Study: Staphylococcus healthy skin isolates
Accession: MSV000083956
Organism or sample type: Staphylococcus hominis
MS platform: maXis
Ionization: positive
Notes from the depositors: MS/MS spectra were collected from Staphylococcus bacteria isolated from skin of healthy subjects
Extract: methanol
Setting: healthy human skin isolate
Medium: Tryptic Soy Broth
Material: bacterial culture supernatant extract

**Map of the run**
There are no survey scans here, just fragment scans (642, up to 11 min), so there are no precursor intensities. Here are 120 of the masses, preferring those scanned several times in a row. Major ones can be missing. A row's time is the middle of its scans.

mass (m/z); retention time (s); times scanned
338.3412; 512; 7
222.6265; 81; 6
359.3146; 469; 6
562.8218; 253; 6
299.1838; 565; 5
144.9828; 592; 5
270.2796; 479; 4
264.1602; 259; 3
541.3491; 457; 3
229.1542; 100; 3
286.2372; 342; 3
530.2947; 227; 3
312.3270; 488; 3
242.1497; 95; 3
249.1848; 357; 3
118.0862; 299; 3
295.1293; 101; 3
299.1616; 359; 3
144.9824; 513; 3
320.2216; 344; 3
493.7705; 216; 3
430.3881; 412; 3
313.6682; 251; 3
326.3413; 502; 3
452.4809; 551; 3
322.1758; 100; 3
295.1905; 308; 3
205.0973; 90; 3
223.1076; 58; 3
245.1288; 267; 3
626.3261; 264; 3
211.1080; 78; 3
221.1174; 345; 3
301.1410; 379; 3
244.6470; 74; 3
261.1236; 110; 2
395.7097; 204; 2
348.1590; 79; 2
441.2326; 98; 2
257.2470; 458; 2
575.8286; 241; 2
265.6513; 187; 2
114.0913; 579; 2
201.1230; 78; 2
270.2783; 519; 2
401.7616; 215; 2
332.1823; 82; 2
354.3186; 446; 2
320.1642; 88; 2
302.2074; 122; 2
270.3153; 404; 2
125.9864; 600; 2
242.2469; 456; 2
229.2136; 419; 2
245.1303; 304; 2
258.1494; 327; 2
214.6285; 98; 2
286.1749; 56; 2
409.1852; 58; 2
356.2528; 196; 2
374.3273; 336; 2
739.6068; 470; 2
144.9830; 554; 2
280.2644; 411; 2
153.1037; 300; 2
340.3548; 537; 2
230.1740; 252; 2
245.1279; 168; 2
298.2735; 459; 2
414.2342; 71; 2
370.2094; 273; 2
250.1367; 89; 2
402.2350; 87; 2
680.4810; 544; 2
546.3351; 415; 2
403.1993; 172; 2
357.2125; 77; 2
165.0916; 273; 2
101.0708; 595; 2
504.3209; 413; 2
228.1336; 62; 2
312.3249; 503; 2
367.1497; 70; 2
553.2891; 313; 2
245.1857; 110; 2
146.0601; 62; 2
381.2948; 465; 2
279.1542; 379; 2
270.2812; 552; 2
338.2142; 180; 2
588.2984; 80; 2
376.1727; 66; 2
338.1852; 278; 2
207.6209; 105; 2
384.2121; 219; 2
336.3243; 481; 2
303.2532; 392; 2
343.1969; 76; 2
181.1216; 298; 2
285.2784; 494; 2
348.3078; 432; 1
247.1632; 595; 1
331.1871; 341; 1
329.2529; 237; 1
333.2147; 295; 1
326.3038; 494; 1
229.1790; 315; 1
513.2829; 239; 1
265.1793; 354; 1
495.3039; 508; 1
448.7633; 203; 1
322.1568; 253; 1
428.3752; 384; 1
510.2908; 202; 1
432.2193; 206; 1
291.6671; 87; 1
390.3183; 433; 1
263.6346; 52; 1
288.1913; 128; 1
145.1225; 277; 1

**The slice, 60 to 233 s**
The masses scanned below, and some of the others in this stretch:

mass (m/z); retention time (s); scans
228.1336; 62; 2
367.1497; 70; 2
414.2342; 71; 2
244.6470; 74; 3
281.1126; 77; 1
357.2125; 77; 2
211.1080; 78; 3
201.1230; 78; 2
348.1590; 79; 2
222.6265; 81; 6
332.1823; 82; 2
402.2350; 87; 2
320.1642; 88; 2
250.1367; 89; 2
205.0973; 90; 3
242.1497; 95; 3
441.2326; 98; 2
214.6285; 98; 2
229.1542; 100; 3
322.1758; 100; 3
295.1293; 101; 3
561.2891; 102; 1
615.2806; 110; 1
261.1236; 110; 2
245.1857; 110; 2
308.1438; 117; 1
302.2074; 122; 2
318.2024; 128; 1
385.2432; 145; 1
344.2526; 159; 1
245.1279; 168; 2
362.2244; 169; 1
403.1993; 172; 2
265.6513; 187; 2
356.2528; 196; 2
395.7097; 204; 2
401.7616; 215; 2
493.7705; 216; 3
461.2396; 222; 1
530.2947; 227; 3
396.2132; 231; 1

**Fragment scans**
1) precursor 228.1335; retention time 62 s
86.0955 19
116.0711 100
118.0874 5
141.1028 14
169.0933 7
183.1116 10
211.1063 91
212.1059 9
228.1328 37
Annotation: Composition C10H18N3O3+; not identified further. (p = 0.99).
Peaks: 86.0955 C5H12N+ | 116.0711 C5H10NO2+ | 118.0874 C5H12NO2+ | 141.1028 C7H13N2O+ (loss of C3H5NO2) | 183.1116 C9H15N2O2+ (loss of CH3NO) | 211.1063 C10H15N2O3+ (loss of NH3) | 228.1328 C10H18N3O3+ precursor
Candidates for C10H17N3O3 [M+H]+, with the chance of each: CC(C)CC1NC(=O)C(CC(N)=O)NC1=O (17%) | Cordycedipeptide A, CCC(C)C1NC(=O)C(CC(N)=O)NC1=O (15%) | other (68%)

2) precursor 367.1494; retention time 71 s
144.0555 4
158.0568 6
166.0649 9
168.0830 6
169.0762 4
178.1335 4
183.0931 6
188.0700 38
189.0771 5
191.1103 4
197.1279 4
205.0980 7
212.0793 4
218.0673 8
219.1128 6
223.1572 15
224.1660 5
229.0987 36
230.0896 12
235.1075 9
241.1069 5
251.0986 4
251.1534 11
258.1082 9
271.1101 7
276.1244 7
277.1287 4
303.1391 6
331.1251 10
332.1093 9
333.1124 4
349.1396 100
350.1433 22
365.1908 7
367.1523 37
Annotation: Likely formula C17H22N2O7 ([M+H]+, ion C17H23N2O7+). (p = 0.94).
Peaks: 166.0649 C12H8N+ | 169.0762 C11H9N2+ | 183.0931 C12H11N2+ | 188.0700 C11H10NO2+ | 189.0771 C8H13O5+ | 197.1279 C10H17N2O2+ | 205.0980 C11H13N2O2+ | 218.0673 C8H12NO6+ | 219.1128 C12H15N2O2+ | 229.0987 C13H13N2O2+ | 235.1075 C12H15N2O3+ | 241.1069 C12H17O5+ | 271.1101 C15H15N2O3+ | 276.1244 C15H18NO4+ (loss of C2H5NO3) | 331.1251 C17H19N2O5+ (loss of 2 H2O) | 332.1093 C17H18NO6+ (loss of H2O + NH3) | 349.1396 C17H21N2O6+ (loss of H2O) | 367.1523 C17H23N2O7+ precursor

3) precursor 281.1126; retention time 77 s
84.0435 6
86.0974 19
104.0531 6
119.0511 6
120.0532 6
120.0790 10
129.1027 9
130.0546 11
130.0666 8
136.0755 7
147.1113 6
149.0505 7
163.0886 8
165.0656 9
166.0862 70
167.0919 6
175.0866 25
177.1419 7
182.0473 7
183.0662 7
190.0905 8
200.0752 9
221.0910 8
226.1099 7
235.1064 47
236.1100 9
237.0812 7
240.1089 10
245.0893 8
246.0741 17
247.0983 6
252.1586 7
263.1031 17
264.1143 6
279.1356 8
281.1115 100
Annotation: [M+H]+ of C13H16N2O5: Asp-Phe, NC(CC(=O)O)C(=O)NC(Cc1ccccc1)C(=O)O, or an isomer much like it. (p = 1.00).
Peaks: 84.0435 C4H6NO+ | 86.0974 C5H12N+ | 120.0790 C8H10N+ | 129.1027 C6H13N2O+ | 130.0666 C9H8N+ | 136.0755 C8H10NO+ | 165.0656 C8H9N2O2+ | 166.0862 C9H12NO2+ | 175.0866 C10H11N2O+ | 183.0662 C9H11O4+ (loss of C4H6N2O) | 221.0910 C11H13N2O3+ (loss of C2H4O2) | 235.1064 C12H15N2O3+ (loss of CH2O2) | 245.0893 C13H13N2O3+ (loss of 2 H2O) | 246.0741 C13H12NO4+ (loss of H2O + NH3) | 263.1031 C13H15N2O4+ (loss of H2O) | 281.1115 C13H17N2O5+ precursor

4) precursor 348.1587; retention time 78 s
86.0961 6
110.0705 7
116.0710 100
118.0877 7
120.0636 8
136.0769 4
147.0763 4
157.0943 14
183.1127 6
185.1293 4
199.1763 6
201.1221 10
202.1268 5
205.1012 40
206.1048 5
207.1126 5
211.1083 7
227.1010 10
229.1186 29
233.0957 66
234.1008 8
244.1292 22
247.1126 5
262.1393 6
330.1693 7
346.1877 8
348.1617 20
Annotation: Likely formula C14H25N3O5S ([M+H]+, ion C14H26N3O5S+). (p = 0.97).
Peaks: 86.0961 C5H12N+ | 110.0705 C5H8N3+ | 116.0710 C5H10NO2+ | 118.0877 C5H12NO2+ | 120.0636 C4H10NO3+ | 136.0769 C8H10NO+ | 147.0763 C5H11N2O3+ | 183.1127 C9H15N2O2+ | 185.1293 C9H17N2O2+ | 201.1221 C9H17N2O3+ | 202.1268 C10H20NOS+ | 205.1012 C8H17N2O2S+ | 207.1126 C11H15N2O2+ | 227.1010 C10H15N2O4+ | 229.1186 C10H17N2O4+ | 233.0957 C9H17N2O3S+ | 244.1292 C10H18N3O4+ | 247.1126 C10H19N2O3S+ | 348.1617 C14H26N3O5S+ precursor
Candidates for C14H25N3O5S [M+H]+, with the chance of each: Thr-Met-Pro, CSCCC(NC(=O)C(N)C(C)O)C(=O)N1CCCC1C(=O)O (43%) | other (57%)

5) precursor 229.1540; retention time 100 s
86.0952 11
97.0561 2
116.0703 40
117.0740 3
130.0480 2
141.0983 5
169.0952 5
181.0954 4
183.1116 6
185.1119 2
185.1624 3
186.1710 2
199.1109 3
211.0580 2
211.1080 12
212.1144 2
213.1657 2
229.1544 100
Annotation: Likely formula C11H20N2O3 ([M+H]+, ion C11H21N2O3+). (p = 0.90).
Peaks: 86.0952 C5H12N+ | 116.0703 C5H10NO2+ | 130.0480 C5H8NO3+ (loss of C6H13N) | 169.0952 C8H13N2O2+ (loss of C3H8O) | 181.0954 C9H13N2O2+ | 183.1116 C9H15N2O2+ (loss of C2H6O) | 185.1624 C10H21N2O+ (loss of CO2) | 229.1544 C11H21N2O3+ precursor

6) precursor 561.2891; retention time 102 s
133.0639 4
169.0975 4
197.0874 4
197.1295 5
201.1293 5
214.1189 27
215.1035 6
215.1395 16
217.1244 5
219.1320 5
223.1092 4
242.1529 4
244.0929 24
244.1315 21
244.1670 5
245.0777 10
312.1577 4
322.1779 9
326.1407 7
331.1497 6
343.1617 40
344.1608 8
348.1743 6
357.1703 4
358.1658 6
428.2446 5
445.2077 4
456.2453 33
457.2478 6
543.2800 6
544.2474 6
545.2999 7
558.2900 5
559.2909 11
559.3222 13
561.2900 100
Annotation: Likely formula C23H40N6O10 ([M+H]+, ion C23H41N6O10+). (p = 0.94).
Peaks: 133.0639 C9H9O+ | 169.0975 C8H13N2O2+ | 197.0874 C4H13N4O5+ | 197.1295 C10H17N2O2+ | 201.1293 C14H17O+ | 214.1189 C9H16N3O3+ | 215.1395 C10H19N2O3+ | 217.1244 C14H17O2+ | 242.1529 C16H20NO+ | 244.0929 C9H14N3O5+ | 312.1577 C14H22N3O5+ | 326.1407 C12H24NO9+ | 331.1497 C14H23N2O7+ | 358.1658 C20H24NO5+ | 456.2453 C20H34N5O7+ | 543.2800 C23H39N6O9+ (loss of H2O) | 561.2900 C23H41N6O10+ precursor

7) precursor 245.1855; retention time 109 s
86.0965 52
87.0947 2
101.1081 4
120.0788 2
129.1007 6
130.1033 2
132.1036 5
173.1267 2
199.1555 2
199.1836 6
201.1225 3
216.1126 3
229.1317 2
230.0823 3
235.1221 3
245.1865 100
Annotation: Likely formula C12H24N2O3 ([M+H]+, ion C12H25N2O3+). (p = 0.92). Likely class: Carboxylic acids and derivatives.
Peaks: 86.0965 C5H12N+ | 101.1081 C5H13N2+ | 120.0788 C8H10N+ | 129.1007 C6H13N2O+ | 132.1036 C6H14NO2+ | 173.1267 C8H17N2O2+ (loss of C4H8O) | 201.1225 C9H17N2O3+ (loss of C3H8) | 245.1865 C12H25N2O3+ precursor
Candidates for C12H24N2O3 [M+H]+, with the chance of each: Leucylleucine, CC(C)CC(N)C(=O)NC(CC(C)C)C(=O)O (26%) | H-Leu-Ile-OH, CCC(C)C(NC(=O)C(N)CC(C)C)C(=O)O (7%) | H-Ile-Leu-OH, CCC(C)C(N)C(=O)NC(CC(C)C)C(=O)O (3%) | other (64%)

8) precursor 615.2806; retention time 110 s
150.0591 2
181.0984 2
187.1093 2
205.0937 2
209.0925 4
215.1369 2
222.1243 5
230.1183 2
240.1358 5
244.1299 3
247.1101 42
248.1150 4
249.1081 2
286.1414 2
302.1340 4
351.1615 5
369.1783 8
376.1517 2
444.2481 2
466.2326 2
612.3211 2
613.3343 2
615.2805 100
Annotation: Likely formula C26H42N6O9S ([M+H]+, ion C26H43N6O9S+). (p = 0.92). Likely class: Polypeptides.
Peaks: 150.0591 C5H12NO2S+ | 205.0937 C6H13N4O4+ | 209.0925 C10H13N2O3+ | 615.2805 C26H43N6O9S+ precursor
Candidates for C26H42N6O9S [M+H]+, with the chance of each: CSCCC(NC(=O)C1CCCN1C(=O)C(CCC(=O)O)NC(=O)C(CCCCN)NC(=O)C1CCC(=O)N1)C(=O)O (in silico) (20%) | other (80%)

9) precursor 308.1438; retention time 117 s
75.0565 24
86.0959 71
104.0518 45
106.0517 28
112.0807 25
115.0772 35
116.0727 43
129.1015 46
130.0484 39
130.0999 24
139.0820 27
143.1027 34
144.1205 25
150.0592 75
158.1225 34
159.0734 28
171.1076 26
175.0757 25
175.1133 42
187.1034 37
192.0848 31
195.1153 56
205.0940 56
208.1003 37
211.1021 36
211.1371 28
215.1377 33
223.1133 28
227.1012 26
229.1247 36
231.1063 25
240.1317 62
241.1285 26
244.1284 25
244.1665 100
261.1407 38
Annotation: Neutral losses: CH2O2 + H2O to 244.1284. Small ions: 86.0959 C5H12N+, 75.0565 C2H7N2O+. Possible markers: 86.0959 (leucine or isoleucine immonium).

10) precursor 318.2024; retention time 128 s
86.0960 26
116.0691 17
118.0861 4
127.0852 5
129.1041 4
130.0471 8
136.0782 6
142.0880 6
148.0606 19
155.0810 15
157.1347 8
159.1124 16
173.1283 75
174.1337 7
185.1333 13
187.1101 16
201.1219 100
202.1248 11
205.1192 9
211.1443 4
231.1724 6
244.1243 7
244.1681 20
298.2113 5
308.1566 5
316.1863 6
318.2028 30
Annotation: Best ion formula, uncertain: C14H28N3O5+. (p = 0.68).
Peaks: 86.0960 C5H12N+ | 116.0691 C5H10NO2+ | 118.0861 C5H12NO2+ | 127.0852 C6H11N2O+ | 142.0880 C7H12NO2+ | 148.0606 C5H10NO4+ | 155.0810 C7H11N2O2+ | 157.1347 C8H17N2O+ | 159.1124 C7H15N2O2+ | 173.1283 C8H17N2O2+ | 201.1219 C9H17N2O3+ | 205.1192 C8H17N2O4+ | 211.1443 C11H19N2O2+ | 244.1681 C11H22N3O3+ (loss of C3H6O2) | 318.2028 C14H28N3O5+ precursor
Candidates for C14H27N3O5 [M+H]+, with the chance of each: Ser-Ile-Val, CCC(C)C(NC(=O)C(N)CO)C(=O)NC(C(=O)O)C(C)C (33%) | Ser-Leu-Val, CC(C)CC(NC(=O)C(N)CO)C(=O)NC(C(=O)O)C(C)C (11%) | Ile-Ser-Val, CCC(C)C(N)C(=O)NC(CO)C(=O)NC(C(=O)O)C(C)C (5%) | Leu-Ser-Val, CC(C)CC(N)C(=O)NC(CO)C(=O)NC(C(=O)O)C(C)C (3%) | other (48%)

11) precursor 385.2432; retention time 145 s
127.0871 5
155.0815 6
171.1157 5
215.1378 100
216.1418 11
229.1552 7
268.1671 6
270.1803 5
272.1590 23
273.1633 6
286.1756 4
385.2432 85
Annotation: Likely formula C18H32N4O5 ([M+H]+, ion C18H33N4O5+). (p = 0.95). Likely class: Polypeptides.
Peaks: 127.0871 C6H11N2O+ | 155.0815 C7H11N2O2+ | 171.1157 C13H15+ | 215.1378 C10H19N2O3+ | 229.1552 C11H21N2O3+ | 268.1671 C13H22N3O3+ | 270.1803 C13H24N3O3+ | 272.1590 C12H22N3O4+ | 286.1756 C13H24N3O4+ (loss of C5H9NO) | 385.2432 C18H33N4O5+ precursor
Candidates for C18H32N4O5 [M+H]+, with the chance of each: CCC(C)C(N)C(=O)NCC(=O)N1CCCC1C(=O)NC(C(=O)O)C(C)C (in silico) (11%) | CC(C)CC(N)C(=O)NCC(=O)N1CCCC1C(=O)NC(C(=O)O)C(C)C (in silico) (11%) | other (78%)

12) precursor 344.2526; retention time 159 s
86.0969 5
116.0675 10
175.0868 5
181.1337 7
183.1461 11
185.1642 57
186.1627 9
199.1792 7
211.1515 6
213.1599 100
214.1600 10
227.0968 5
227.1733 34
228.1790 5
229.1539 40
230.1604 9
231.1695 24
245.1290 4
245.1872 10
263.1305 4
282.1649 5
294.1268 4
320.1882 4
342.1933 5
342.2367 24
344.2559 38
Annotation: Likely formula C17H33N3O4 ([M+H]+, ion C17H34N3O4+). (p = 0.95).
Peaks: 86.0969 C5H12N+ | 175.0868 C10H11N2O+ | 181.1337 C10H17N2O+ | 185.1642 C10H21N2O+ | 199.1792 C11H23N2O+ | 213.1599 C11H21N2O2+ | 214.1600 C15H20N+ | 227.1733 C12H23N2O2+ | 229.1539 C11H21N2O3+ | 231.1695 C11H23N2O3+ | 245.1872 C12H25N2O3+ (loss of C5H9NO) | 344.2559 C17H34N3O4+ precursor

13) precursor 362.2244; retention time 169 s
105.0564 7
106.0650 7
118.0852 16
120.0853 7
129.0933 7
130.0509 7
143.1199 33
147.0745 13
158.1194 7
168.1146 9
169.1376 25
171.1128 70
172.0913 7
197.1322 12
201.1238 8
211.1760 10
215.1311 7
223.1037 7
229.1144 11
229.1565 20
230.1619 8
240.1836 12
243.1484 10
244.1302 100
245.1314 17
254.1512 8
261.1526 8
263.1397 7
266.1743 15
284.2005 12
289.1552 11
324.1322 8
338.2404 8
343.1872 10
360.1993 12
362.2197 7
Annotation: Small ions: 147.0745 C5H11N2O3+, 118.0852 C5H12NO2+.

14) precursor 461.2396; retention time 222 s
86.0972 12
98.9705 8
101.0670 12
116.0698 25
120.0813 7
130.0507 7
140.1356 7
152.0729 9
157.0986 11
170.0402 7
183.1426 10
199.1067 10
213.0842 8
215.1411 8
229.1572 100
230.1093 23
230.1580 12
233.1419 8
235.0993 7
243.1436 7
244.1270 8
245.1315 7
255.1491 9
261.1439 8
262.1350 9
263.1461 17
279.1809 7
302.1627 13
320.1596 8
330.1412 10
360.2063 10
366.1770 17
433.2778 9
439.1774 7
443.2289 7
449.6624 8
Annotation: Small ions: 116.0698 C5H10NO2+, 86.0972 C5H12N+.

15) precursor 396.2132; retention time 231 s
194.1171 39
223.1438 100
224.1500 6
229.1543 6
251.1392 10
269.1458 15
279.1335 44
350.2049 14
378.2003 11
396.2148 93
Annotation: Likely formula C19H29N3O6 ([M+H]+, ion C19H30N3O6+). (p = 0.90).
Peaks: 194.1171 C11H16NO2+ | 223.1438 C12H19N2O2+ | 229.1543 C11H21N2O3+ | 251.1392 C13H19N2O3+ | 279.1335 C14H19N2O4+ | 350.2049 C18H28N3O4+ (loss of CH2O2) | 378.2003 C19H28N3O5+ (loss of H2O) | 396.2148 C19H30N3O6+ precursor

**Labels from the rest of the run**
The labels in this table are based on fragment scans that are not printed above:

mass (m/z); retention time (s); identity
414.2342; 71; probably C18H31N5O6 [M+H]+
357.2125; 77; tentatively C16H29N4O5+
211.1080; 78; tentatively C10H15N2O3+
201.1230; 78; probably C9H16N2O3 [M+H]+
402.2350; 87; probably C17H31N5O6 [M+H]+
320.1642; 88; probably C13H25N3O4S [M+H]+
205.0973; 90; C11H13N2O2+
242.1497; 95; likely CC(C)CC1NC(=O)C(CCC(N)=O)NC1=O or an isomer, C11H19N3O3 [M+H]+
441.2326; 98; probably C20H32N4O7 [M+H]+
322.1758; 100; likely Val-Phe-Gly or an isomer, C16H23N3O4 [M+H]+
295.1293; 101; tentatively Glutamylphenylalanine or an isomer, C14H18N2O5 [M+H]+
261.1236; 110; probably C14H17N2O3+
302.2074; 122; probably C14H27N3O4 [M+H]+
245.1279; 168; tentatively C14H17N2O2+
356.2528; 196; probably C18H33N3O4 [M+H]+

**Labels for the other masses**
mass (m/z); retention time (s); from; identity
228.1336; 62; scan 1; C10H18N3O3+
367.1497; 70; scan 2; probably C17H22N2O7 [M+H]+
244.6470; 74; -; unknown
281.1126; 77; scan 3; Asp-Phe or an isomer, C13H16N2O5 [M+H]+
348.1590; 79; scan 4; probably C14H25N3O5S [M+H]+
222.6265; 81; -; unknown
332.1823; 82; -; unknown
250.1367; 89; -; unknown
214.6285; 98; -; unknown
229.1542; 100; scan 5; probably C11H20N2O3 [M+H]+
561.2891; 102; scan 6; probably C23H40N6O10 [M+H]+
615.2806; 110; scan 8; probably C26H42N6O9S [M+H]+
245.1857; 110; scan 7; probably C12H24N2O3 [M+H]+
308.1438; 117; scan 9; unknown
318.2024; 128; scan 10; tentatively C14H28N3O5+
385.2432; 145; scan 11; probably C18H32N4O5 [M+H]+
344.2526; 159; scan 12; probably C17H33N3O4 [M+H]+
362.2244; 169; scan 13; unknown
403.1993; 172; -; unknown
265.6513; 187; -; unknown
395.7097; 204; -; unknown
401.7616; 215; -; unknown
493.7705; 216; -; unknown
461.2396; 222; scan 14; unknown
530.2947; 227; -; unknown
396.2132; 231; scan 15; probably C19H29N3O6 [M+H]+